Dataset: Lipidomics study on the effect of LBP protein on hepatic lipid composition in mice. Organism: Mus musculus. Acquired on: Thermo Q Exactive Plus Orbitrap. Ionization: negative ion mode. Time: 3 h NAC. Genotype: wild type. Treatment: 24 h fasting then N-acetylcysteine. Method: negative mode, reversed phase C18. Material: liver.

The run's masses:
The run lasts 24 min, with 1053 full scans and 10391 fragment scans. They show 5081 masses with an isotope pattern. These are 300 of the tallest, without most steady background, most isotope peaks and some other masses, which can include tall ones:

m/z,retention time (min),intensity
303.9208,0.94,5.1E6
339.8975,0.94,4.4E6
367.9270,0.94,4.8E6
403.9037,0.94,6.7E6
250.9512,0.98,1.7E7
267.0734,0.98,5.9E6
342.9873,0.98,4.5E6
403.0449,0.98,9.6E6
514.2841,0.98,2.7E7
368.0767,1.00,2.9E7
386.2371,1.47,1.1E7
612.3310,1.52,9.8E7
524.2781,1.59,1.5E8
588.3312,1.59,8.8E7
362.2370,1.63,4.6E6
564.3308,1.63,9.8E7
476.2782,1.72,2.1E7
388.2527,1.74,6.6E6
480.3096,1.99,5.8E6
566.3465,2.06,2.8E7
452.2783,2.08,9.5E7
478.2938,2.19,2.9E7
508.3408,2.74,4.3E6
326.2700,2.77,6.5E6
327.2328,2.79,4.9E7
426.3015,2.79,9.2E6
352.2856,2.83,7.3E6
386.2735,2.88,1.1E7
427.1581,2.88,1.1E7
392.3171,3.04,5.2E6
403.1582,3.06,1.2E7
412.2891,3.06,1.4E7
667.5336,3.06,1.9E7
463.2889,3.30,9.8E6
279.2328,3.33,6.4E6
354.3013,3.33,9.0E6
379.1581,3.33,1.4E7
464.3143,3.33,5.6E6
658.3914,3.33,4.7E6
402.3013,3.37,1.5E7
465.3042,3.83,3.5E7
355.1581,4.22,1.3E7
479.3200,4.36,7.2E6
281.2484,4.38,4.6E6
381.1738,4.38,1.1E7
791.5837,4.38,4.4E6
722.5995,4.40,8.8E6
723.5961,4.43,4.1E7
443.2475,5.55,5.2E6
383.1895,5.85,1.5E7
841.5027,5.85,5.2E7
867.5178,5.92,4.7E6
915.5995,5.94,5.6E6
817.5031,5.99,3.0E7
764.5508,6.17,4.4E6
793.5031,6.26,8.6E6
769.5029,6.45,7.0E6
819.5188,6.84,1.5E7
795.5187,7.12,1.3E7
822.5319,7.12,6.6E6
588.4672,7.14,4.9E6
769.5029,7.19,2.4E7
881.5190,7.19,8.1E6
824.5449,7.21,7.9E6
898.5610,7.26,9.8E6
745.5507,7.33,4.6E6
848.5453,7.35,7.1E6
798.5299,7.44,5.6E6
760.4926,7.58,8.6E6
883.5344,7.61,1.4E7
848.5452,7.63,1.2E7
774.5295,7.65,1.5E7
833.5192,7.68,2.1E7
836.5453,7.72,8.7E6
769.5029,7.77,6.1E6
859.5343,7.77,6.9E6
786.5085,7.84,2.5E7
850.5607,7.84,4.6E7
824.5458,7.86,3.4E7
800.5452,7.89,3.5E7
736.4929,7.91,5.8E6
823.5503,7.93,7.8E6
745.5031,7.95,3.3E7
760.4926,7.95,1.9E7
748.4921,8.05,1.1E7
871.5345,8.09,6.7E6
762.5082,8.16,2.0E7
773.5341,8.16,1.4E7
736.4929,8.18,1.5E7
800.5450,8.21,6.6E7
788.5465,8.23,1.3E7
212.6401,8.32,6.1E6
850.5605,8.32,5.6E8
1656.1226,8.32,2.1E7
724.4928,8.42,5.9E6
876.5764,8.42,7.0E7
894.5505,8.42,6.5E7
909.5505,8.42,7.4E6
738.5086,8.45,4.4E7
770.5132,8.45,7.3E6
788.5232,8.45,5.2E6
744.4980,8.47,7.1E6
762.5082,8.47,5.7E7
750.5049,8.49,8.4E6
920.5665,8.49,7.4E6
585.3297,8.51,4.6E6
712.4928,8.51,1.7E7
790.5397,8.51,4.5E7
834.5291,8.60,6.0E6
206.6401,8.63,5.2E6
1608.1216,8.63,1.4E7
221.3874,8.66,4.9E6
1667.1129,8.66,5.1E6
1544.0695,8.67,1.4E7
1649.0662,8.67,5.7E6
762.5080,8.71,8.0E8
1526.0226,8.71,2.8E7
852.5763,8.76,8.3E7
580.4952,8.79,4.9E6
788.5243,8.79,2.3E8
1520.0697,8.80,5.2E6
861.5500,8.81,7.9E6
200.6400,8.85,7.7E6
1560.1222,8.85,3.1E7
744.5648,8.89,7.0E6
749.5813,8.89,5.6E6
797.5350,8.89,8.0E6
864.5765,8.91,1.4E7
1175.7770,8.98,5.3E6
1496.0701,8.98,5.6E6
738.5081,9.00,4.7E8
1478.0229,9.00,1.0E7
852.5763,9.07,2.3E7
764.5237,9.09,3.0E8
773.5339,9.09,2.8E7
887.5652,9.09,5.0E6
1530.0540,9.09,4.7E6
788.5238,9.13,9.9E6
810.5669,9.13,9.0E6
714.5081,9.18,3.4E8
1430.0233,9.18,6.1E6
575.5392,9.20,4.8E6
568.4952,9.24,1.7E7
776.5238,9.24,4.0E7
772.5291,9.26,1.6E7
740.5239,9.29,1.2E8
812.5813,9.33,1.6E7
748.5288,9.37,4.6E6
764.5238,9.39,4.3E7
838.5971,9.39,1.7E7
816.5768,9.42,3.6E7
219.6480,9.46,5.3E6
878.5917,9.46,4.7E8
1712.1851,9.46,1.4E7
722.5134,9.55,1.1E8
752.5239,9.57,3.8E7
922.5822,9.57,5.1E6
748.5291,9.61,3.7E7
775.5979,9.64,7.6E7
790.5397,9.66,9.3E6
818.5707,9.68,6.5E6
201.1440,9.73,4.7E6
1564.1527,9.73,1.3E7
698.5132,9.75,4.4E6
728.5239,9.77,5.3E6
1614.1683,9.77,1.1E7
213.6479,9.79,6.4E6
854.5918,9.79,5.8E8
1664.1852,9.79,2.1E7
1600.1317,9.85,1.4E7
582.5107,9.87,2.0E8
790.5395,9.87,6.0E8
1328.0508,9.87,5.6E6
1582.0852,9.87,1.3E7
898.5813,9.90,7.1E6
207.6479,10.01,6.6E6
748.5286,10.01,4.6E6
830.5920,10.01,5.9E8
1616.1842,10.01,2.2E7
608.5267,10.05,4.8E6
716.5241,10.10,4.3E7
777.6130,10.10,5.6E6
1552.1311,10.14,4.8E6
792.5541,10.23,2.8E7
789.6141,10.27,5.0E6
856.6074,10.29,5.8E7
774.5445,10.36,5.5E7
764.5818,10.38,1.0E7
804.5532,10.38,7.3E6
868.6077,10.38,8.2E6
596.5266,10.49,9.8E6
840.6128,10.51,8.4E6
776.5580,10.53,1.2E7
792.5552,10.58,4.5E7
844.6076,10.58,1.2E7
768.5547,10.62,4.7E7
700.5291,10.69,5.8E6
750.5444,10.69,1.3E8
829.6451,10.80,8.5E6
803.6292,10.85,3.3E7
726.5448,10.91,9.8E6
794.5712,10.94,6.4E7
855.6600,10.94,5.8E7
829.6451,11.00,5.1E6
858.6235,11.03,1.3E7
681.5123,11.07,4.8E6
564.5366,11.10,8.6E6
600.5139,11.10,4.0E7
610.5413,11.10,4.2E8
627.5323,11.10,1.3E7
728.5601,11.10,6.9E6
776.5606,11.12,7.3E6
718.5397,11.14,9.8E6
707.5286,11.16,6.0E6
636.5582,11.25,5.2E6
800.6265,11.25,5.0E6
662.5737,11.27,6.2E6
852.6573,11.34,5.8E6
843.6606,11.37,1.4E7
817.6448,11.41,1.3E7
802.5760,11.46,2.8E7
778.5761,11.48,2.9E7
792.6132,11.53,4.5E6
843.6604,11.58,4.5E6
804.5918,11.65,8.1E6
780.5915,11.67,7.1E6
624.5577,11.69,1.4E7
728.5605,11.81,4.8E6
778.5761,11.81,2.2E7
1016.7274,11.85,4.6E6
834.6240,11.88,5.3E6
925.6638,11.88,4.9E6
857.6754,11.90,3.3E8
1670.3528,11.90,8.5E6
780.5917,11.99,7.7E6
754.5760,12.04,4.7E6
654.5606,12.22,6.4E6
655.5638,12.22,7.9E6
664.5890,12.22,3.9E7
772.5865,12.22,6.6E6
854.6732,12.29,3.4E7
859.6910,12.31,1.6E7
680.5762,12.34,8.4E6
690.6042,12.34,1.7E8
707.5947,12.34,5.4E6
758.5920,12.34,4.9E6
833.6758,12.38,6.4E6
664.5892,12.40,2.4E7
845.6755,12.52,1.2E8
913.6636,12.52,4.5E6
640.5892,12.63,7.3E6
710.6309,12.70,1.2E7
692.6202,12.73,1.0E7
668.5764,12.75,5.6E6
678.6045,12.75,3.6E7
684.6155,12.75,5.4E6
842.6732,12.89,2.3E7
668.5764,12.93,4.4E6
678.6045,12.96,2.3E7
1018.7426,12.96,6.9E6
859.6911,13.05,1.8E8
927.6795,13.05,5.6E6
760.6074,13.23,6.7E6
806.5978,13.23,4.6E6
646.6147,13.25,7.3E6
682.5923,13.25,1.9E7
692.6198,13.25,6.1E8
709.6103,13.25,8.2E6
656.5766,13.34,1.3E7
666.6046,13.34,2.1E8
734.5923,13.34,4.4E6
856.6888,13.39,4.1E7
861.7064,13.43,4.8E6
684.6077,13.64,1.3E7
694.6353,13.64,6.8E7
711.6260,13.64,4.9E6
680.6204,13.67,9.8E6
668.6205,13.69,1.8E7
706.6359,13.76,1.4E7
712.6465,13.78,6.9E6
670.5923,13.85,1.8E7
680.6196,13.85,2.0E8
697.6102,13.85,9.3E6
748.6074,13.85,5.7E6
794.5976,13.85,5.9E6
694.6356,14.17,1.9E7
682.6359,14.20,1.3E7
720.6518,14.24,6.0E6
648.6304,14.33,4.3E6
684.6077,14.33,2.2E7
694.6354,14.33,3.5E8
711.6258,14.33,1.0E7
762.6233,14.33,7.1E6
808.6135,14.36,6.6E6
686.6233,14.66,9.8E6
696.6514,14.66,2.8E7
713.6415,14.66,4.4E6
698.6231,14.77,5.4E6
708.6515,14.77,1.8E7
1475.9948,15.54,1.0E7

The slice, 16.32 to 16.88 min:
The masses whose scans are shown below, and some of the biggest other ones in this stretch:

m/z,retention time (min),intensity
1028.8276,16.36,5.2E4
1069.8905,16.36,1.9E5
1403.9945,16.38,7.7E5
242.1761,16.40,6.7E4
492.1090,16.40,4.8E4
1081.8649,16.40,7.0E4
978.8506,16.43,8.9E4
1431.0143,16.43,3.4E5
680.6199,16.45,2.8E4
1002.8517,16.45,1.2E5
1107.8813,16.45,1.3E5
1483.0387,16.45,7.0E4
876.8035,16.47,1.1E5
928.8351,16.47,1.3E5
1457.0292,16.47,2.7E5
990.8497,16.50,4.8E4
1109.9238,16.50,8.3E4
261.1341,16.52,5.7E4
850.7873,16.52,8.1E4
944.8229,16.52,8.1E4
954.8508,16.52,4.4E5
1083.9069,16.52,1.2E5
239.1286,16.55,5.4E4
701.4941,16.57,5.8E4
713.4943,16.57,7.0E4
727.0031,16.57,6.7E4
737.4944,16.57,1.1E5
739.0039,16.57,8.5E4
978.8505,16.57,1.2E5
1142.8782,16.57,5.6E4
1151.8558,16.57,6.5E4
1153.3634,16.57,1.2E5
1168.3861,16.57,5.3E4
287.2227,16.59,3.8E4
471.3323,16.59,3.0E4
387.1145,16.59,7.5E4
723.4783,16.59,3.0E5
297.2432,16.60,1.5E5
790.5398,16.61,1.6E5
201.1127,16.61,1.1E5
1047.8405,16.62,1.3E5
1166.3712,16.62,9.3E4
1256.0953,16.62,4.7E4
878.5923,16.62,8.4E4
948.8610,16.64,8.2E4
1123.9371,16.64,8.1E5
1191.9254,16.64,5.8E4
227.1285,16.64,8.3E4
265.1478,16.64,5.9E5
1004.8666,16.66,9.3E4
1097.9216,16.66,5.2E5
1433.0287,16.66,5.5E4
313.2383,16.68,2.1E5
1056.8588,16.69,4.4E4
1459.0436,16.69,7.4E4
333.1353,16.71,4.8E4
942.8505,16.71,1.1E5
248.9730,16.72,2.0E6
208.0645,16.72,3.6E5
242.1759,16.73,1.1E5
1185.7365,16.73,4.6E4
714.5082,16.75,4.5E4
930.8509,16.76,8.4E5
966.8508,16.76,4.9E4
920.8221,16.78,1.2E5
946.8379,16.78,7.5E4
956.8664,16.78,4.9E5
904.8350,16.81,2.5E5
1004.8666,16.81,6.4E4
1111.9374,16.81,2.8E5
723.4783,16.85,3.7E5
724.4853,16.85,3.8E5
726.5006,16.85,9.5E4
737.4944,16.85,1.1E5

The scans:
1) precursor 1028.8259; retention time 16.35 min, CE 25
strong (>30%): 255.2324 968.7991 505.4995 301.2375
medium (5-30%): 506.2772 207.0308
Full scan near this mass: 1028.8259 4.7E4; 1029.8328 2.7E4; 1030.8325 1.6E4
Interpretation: Peaks explained: 505.4995 C34H65O2-, 301.2375 C17H33O4-, 255.2324 C16H31O2-. Ion formula probably C59H115NO10P-. (p = 0.81)

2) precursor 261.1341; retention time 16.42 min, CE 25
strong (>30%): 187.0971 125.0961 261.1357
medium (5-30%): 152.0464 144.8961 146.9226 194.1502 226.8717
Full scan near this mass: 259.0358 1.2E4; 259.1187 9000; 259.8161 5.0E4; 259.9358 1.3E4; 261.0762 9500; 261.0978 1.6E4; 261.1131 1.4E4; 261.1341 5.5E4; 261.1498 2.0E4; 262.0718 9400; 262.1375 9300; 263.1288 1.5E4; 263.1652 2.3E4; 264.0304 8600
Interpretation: Ion formula probably C12H21O6-. The spectrum may be mixed.

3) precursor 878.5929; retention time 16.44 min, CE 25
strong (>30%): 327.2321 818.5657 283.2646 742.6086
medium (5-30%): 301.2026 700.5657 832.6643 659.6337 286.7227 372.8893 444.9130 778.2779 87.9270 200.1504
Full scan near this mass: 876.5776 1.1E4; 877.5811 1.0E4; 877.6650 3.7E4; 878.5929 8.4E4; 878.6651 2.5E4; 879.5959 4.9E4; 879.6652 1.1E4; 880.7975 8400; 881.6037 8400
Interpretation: Fragments: 327.2321 C22H31O2-, 283.2646 C18H35O2-. [M+HCOO]- of PC 18:0_22:6, C48H84NO8P (rule-based lipid annotation).

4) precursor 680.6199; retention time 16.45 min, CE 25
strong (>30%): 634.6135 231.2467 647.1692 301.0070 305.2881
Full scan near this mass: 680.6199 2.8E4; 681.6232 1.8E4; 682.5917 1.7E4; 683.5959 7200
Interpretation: Mass differences fit CH2O2 to 634.6135. The ion is C42H82NO5-. Much of the strong signal is not assigned to this ion.

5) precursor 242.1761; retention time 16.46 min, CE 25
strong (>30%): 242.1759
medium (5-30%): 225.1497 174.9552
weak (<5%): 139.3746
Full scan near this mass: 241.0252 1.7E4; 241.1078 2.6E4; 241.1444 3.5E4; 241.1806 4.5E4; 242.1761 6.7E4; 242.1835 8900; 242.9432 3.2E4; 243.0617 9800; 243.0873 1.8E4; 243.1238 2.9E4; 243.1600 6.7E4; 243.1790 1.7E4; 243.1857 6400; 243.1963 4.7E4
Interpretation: Mass differences fit NH3 to 225.1497. Ion formula probably C13H24NO3-. This scan alone may not settle the call.

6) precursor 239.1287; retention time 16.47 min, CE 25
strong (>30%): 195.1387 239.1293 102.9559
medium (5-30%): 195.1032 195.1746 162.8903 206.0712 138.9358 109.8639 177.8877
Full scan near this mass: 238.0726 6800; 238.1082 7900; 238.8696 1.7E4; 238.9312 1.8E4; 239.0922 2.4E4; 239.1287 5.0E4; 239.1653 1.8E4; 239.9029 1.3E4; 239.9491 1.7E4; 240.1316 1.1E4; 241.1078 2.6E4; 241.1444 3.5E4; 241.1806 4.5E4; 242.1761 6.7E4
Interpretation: Mass differences fit CO2 to 195.1387. Ion formula probably C13H19O4-. This ion alone may not settle the call. The spectrum may be mixed.

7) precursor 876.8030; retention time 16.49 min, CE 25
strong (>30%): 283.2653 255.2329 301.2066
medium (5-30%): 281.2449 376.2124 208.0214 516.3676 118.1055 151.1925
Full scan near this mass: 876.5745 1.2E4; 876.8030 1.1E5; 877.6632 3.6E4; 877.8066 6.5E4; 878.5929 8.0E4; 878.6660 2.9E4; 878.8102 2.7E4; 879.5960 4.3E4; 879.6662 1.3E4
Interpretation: Ion formula probably C55H106NO6-.

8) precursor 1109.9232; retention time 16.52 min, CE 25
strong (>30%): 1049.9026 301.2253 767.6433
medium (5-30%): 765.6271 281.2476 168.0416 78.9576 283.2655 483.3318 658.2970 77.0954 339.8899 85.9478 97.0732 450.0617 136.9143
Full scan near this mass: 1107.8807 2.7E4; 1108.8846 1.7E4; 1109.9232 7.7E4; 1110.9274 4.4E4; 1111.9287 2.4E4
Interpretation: Mass differences fit C2H4O2 to 1049.9026. No confident formula. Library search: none.

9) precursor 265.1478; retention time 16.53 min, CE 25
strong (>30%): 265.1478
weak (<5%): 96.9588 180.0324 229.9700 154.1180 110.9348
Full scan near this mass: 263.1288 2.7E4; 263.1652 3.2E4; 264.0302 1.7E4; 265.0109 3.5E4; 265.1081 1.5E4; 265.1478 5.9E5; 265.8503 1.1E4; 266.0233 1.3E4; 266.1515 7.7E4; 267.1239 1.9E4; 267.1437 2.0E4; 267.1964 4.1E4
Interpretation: Ion formula probably C12H25O4S-.

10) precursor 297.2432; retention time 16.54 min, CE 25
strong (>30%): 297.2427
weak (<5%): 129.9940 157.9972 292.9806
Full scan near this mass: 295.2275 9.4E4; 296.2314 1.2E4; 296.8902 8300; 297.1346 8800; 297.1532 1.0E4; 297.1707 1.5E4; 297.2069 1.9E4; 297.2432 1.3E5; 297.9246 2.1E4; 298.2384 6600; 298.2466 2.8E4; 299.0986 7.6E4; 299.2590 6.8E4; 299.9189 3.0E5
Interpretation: Ion formula probably C18H33O3-. This scan alone may not settle the call.

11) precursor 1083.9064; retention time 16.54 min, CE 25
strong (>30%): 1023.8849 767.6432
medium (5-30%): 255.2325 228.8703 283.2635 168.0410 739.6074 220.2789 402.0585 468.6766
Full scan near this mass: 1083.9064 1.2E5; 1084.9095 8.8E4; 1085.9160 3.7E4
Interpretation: Mass differences fit C2H4O2 to 1023.8849. Ion formula probably C63H124N2O9P-. This scan alone may not settle the call. (p = 0.73)

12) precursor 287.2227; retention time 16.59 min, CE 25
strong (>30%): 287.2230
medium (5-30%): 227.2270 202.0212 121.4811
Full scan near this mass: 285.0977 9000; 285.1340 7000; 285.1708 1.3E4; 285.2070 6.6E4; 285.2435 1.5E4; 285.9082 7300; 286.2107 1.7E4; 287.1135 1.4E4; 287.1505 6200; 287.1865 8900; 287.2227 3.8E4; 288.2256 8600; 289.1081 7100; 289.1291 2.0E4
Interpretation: Ion formula probably C16H31O4-. Possibly formed in the source.

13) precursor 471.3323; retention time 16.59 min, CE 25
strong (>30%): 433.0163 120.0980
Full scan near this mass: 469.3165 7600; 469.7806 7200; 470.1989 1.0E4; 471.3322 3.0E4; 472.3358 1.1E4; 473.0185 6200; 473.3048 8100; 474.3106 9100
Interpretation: The ion is C26H47O7-. This scan alone may not settle the call. Much of the strong signal is not assigned to this ion.

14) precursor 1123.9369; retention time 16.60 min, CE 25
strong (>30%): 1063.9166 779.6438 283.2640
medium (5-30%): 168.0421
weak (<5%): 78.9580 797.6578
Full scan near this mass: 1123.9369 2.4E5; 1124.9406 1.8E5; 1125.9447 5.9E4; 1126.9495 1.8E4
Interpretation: Ion formula probably C66H128N2O9P-. (p = 0.67).
Candidates for C65H127N2O7P [M+HCOO]-, with the chance of each:
- CCCCCCCCC=CCCCCCCCCCCCCCC(=O)NC(COP(=O)([O-])OCC[N+](C)(C)C)C(C=CCCCCCCCCCCCCC)OC(=O)CCCCCCCCCCCCCCCCC, p=11%
- CCCCCCCCC=CCCCCCCCCCCCCCCCC(=O)NC(COP(=O)([O-])OCC[N+](C)(C)C)C(C=CCCCCCCCCCCC)OC(=O)CCCCCCCCCCCCCCCCC, p=8%
- none of these, p=81%

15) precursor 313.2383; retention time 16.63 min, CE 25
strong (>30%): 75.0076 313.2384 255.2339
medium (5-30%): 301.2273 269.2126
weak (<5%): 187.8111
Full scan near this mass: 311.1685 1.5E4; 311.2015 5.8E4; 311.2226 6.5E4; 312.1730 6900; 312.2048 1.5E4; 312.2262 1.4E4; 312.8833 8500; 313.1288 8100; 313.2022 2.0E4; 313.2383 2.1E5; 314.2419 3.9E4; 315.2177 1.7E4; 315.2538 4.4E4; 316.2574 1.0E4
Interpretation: Ion C18H33O4-, likely [M-H]- of C18H34O4; structure open.

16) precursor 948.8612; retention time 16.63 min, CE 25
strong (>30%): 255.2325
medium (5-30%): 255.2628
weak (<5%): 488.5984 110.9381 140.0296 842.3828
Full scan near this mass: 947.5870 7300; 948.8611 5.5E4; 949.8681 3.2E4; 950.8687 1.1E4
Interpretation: Ion formula probably C59H114NO7-. (p = 0.80)

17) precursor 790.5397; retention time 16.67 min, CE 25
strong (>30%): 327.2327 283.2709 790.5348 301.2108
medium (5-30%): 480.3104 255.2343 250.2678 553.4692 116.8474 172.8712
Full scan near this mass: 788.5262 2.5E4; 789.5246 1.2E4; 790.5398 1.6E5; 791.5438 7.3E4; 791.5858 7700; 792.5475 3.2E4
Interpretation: Ion C45H77NO8P-, likely [M-H]- of C45H78NO8P; structure open. (p = 0.93) Class: Glycerophospholipids. This scan alone may not settle the call.

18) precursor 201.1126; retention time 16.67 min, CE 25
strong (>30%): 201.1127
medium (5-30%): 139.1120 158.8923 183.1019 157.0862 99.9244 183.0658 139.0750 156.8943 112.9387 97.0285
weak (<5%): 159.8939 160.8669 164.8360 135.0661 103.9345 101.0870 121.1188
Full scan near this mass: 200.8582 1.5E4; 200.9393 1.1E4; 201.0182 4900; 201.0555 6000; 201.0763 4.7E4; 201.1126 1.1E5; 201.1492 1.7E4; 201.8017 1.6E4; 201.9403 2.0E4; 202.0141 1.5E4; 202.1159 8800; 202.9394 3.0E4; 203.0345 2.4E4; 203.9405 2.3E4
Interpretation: Mass differences fit H2O to 183.1019. Ion formula probably C10H17O4-. This scan alone may not settle the call.

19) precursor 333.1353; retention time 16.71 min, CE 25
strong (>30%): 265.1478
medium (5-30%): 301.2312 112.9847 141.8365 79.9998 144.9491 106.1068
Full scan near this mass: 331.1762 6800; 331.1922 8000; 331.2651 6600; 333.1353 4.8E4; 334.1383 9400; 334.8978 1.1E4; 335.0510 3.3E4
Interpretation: Ion formula probably C13H26NaO6S-. This ion alone may not settle the call. (p = 0.83)

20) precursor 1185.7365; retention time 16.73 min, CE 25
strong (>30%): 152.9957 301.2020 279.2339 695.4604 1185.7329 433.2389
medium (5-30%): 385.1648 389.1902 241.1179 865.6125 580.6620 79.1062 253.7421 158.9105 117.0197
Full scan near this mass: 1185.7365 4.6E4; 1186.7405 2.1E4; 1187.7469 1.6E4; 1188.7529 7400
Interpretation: Ion C63H111O16P2-, likely [M-H]- of C63H112O16P2; structure open. (p = 0.71).
Candidates for C63H112O16P2 [M-H]-, with the chance of each:
- CCCCCC=CCC=CCCCCCCCC(=O)OCC(O)COP(=O)(O)OCC(O)COP(=O)(O)OCC(COC(=O)CCCCCCCC=CCC=CCCCCC)OC(=O)CCCCCCCC=CCC=CCCCCC, p=29%
- 1,2,2'-trilinoleoyl-,1'-monolysocardiolipin, CCCCCC=CCC=CCCCCCCCC(=O)OCC(COP(=O)(O)OCC(O)COP(=O)(O)OCC(CO)OC(=O)CCCCCCCC=CCC=CCCCCC)OC(=O)CCCCCCCC=CCC=CCCCCC, p=5%
- CCC=CCC=CCC=CCCCCCCCC(=O)OC(COC(=O)CCCCCCCCCC=CCCCCCC)COP(=O)(O)OCC(O)COP(=O)(O)OCC(O)COC(=O)CCCCCCCC=CCC=CCCCCC, p=4%
- none of these, p=62%

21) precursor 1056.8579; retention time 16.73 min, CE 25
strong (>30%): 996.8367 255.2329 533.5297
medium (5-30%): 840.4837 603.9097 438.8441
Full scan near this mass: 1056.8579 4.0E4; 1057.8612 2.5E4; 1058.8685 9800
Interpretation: Mass differences fit C2H4O2 to 996.8367. Assigned product ions: 996.8367 C59H115NO8P-, 255.2329 C16H31O2-. Ion formula probably C61H119NO10P-. (p = 0.84)

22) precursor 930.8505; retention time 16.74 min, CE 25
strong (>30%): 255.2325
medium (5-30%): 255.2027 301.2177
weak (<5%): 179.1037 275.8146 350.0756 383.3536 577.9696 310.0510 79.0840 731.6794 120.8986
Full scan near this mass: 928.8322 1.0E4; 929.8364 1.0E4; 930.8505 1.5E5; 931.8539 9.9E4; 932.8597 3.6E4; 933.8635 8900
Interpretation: Ion formula probably C59H112NO6-. (p = 0.55)

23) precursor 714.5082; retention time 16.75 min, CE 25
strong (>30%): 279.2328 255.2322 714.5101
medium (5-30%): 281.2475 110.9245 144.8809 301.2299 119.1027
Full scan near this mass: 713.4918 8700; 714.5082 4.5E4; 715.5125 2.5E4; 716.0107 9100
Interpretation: Ion C39H73NO8P-, likely [M-H]- of C39H74NO8P; structure open. (p = 0.95) Class: Glycerophospholipids.

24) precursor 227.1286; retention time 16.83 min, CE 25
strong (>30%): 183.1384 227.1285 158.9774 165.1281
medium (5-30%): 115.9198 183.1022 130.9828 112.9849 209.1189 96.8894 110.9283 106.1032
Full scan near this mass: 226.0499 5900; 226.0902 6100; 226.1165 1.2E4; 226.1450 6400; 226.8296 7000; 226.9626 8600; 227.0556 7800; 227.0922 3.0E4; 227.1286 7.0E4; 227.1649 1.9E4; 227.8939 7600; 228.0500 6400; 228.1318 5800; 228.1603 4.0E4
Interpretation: Mass differences fit CO2 to 183.1384. Tentatively the lipid FA 12:2;O2 (C12H20O4, [M-H]-). (p = 0.53) The spectrum may be mixed.

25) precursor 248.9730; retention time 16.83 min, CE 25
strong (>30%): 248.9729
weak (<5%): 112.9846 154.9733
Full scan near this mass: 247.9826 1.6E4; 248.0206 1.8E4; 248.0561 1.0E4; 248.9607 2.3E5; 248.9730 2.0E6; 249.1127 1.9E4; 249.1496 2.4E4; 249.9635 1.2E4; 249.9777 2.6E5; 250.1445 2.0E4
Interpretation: Likely inorganic or metal-containing ion. This scan alone may not settle the call. (p = 0.78)

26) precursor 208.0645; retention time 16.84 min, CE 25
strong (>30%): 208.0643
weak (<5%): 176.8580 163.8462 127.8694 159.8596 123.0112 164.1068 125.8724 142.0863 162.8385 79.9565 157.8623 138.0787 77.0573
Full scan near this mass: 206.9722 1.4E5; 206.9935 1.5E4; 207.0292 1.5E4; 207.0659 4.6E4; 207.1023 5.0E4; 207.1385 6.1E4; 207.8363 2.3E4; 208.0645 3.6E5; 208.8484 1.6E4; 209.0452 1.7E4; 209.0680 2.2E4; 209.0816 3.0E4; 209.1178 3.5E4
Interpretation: Likely inorganic or metal-containing ion. (p = 0.80)

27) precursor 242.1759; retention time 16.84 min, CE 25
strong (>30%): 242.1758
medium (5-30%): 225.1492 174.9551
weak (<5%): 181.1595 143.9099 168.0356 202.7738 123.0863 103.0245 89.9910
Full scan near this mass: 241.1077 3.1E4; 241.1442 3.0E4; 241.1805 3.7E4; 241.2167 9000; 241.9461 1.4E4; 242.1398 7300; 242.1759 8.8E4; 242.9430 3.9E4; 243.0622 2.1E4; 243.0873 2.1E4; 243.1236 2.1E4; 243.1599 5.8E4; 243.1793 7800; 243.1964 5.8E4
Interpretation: Mass differences fit NH3 to 225.1492. Ion formula probably C13H24NO3-. This scan alone may not settle the call.

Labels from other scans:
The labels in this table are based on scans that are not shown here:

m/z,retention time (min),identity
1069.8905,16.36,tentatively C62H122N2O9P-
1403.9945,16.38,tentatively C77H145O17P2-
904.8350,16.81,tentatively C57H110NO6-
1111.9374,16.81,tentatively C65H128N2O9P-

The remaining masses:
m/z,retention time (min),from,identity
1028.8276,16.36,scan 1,tentatively C59H115NO10P-
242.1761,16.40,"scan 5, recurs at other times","tentatively C13H24NO3- (perhaps background, or a peak's tail)"
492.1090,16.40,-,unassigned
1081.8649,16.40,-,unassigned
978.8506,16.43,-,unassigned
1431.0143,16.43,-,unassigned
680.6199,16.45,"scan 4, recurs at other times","probably C42H82NO5- (the spectrum may be mixed) (perhaps background, or a peak's tail)"
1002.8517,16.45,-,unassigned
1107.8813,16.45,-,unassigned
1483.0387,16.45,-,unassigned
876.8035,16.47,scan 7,tentatively C55H106NO6-
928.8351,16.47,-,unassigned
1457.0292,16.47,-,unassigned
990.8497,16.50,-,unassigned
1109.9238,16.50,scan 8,unassigned
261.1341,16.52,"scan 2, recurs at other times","tentatively C12H21O6- (the spectrum may be mixed) (perhaps background, or a peak's tail)"
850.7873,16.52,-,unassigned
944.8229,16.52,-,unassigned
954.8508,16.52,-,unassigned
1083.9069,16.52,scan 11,tentatively C63H124N2O9P-
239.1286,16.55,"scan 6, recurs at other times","tentatively C13H19O4- (the spectrum may be mixed) (perhaps background, or a peak's tail)"
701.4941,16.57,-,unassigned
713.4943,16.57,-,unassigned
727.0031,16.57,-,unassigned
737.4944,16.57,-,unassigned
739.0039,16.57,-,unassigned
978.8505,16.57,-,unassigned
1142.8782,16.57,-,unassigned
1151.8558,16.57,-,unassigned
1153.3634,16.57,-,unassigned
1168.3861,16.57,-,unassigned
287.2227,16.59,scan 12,tentatively C16H31O4-
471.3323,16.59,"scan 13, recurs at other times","probably C26H47O7- (the spectrum may be mixed) (perhaps background, or a peak's tail)"
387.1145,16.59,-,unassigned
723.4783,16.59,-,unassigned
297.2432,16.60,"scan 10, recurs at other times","tentatively C18H33O3- (perhaps background, or a peak's tail)"
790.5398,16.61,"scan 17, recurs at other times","probably C45H78NO8P [M-H]- (perhaps background, or a peak's tail)"
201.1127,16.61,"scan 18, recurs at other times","tentatively C10H17O4- (perhaps background, or a peak's tail)"
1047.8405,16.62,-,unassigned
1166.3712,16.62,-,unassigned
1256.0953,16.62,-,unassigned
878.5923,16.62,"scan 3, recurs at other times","PC 18:0_22:6, C48H84NO8P [M+HCOO]- (perhaps background, or a peak's tail)"
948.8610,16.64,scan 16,tentatively C59H114NO7-
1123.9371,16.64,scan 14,tentatively C66H128N2O9P-
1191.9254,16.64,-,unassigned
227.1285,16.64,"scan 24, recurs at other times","tentatively FA 12:2;O2, C12H20O4 [M-H]- (the spectrum may be mixed) (perhaps background, or a peak's tail)"
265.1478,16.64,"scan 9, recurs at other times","tentatively C12H25O4S- (perhaps background, or a peak's tail)"
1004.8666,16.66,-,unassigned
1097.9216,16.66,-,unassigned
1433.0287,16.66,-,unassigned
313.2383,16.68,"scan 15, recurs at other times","probably C18H34O4 [M-H]- (perhaps background, or a peak's tail)"
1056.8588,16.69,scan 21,tentatively C61H119NO10P-
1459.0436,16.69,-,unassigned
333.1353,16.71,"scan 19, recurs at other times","tentatively C13H26NaO6S- (perhaps background, or a peak's tail)"
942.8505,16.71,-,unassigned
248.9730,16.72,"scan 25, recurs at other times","probably an inorganic or metal-containing ion (perhaps background, or a peak's tail)"
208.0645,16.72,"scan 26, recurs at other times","probably an inorganic or metal-containing ion (perhaps background, or a peak's tail)"
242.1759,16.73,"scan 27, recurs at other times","tentatively C13H24NO3- (perhaps background, or a peak's tail)"
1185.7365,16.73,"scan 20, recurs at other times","probably C63H112O16P2 [M-H]- (perhaps background, or a peak's tail)"
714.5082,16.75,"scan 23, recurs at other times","probably C39H74NO8P [M-H]- (perhaps background, or a peak's tail)"
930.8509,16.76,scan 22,"tentatively C59H112NO6-, which with 920.8221 and 966.8508 fits [M+HCOO]- of C58H111NO4"
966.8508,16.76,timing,probably [M-H+CH3COONa]- of the molecule that gives 930.8509 (tentatively C58H111NO4)
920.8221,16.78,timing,probably [M+Cl]- of the molecule that gives 930.8509 (tentatively C58H111NO4)
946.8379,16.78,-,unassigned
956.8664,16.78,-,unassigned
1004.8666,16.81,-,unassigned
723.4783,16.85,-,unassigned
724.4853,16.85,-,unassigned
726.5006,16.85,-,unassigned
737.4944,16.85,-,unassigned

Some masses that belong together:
- At 16.76 min, 3 masses probably come from one molecule, C58H111NO4: 930.8509 [M+HCOO]-, 920.8221 [M+Cl]- and 966.8508 [M-H+CH3COONa]-.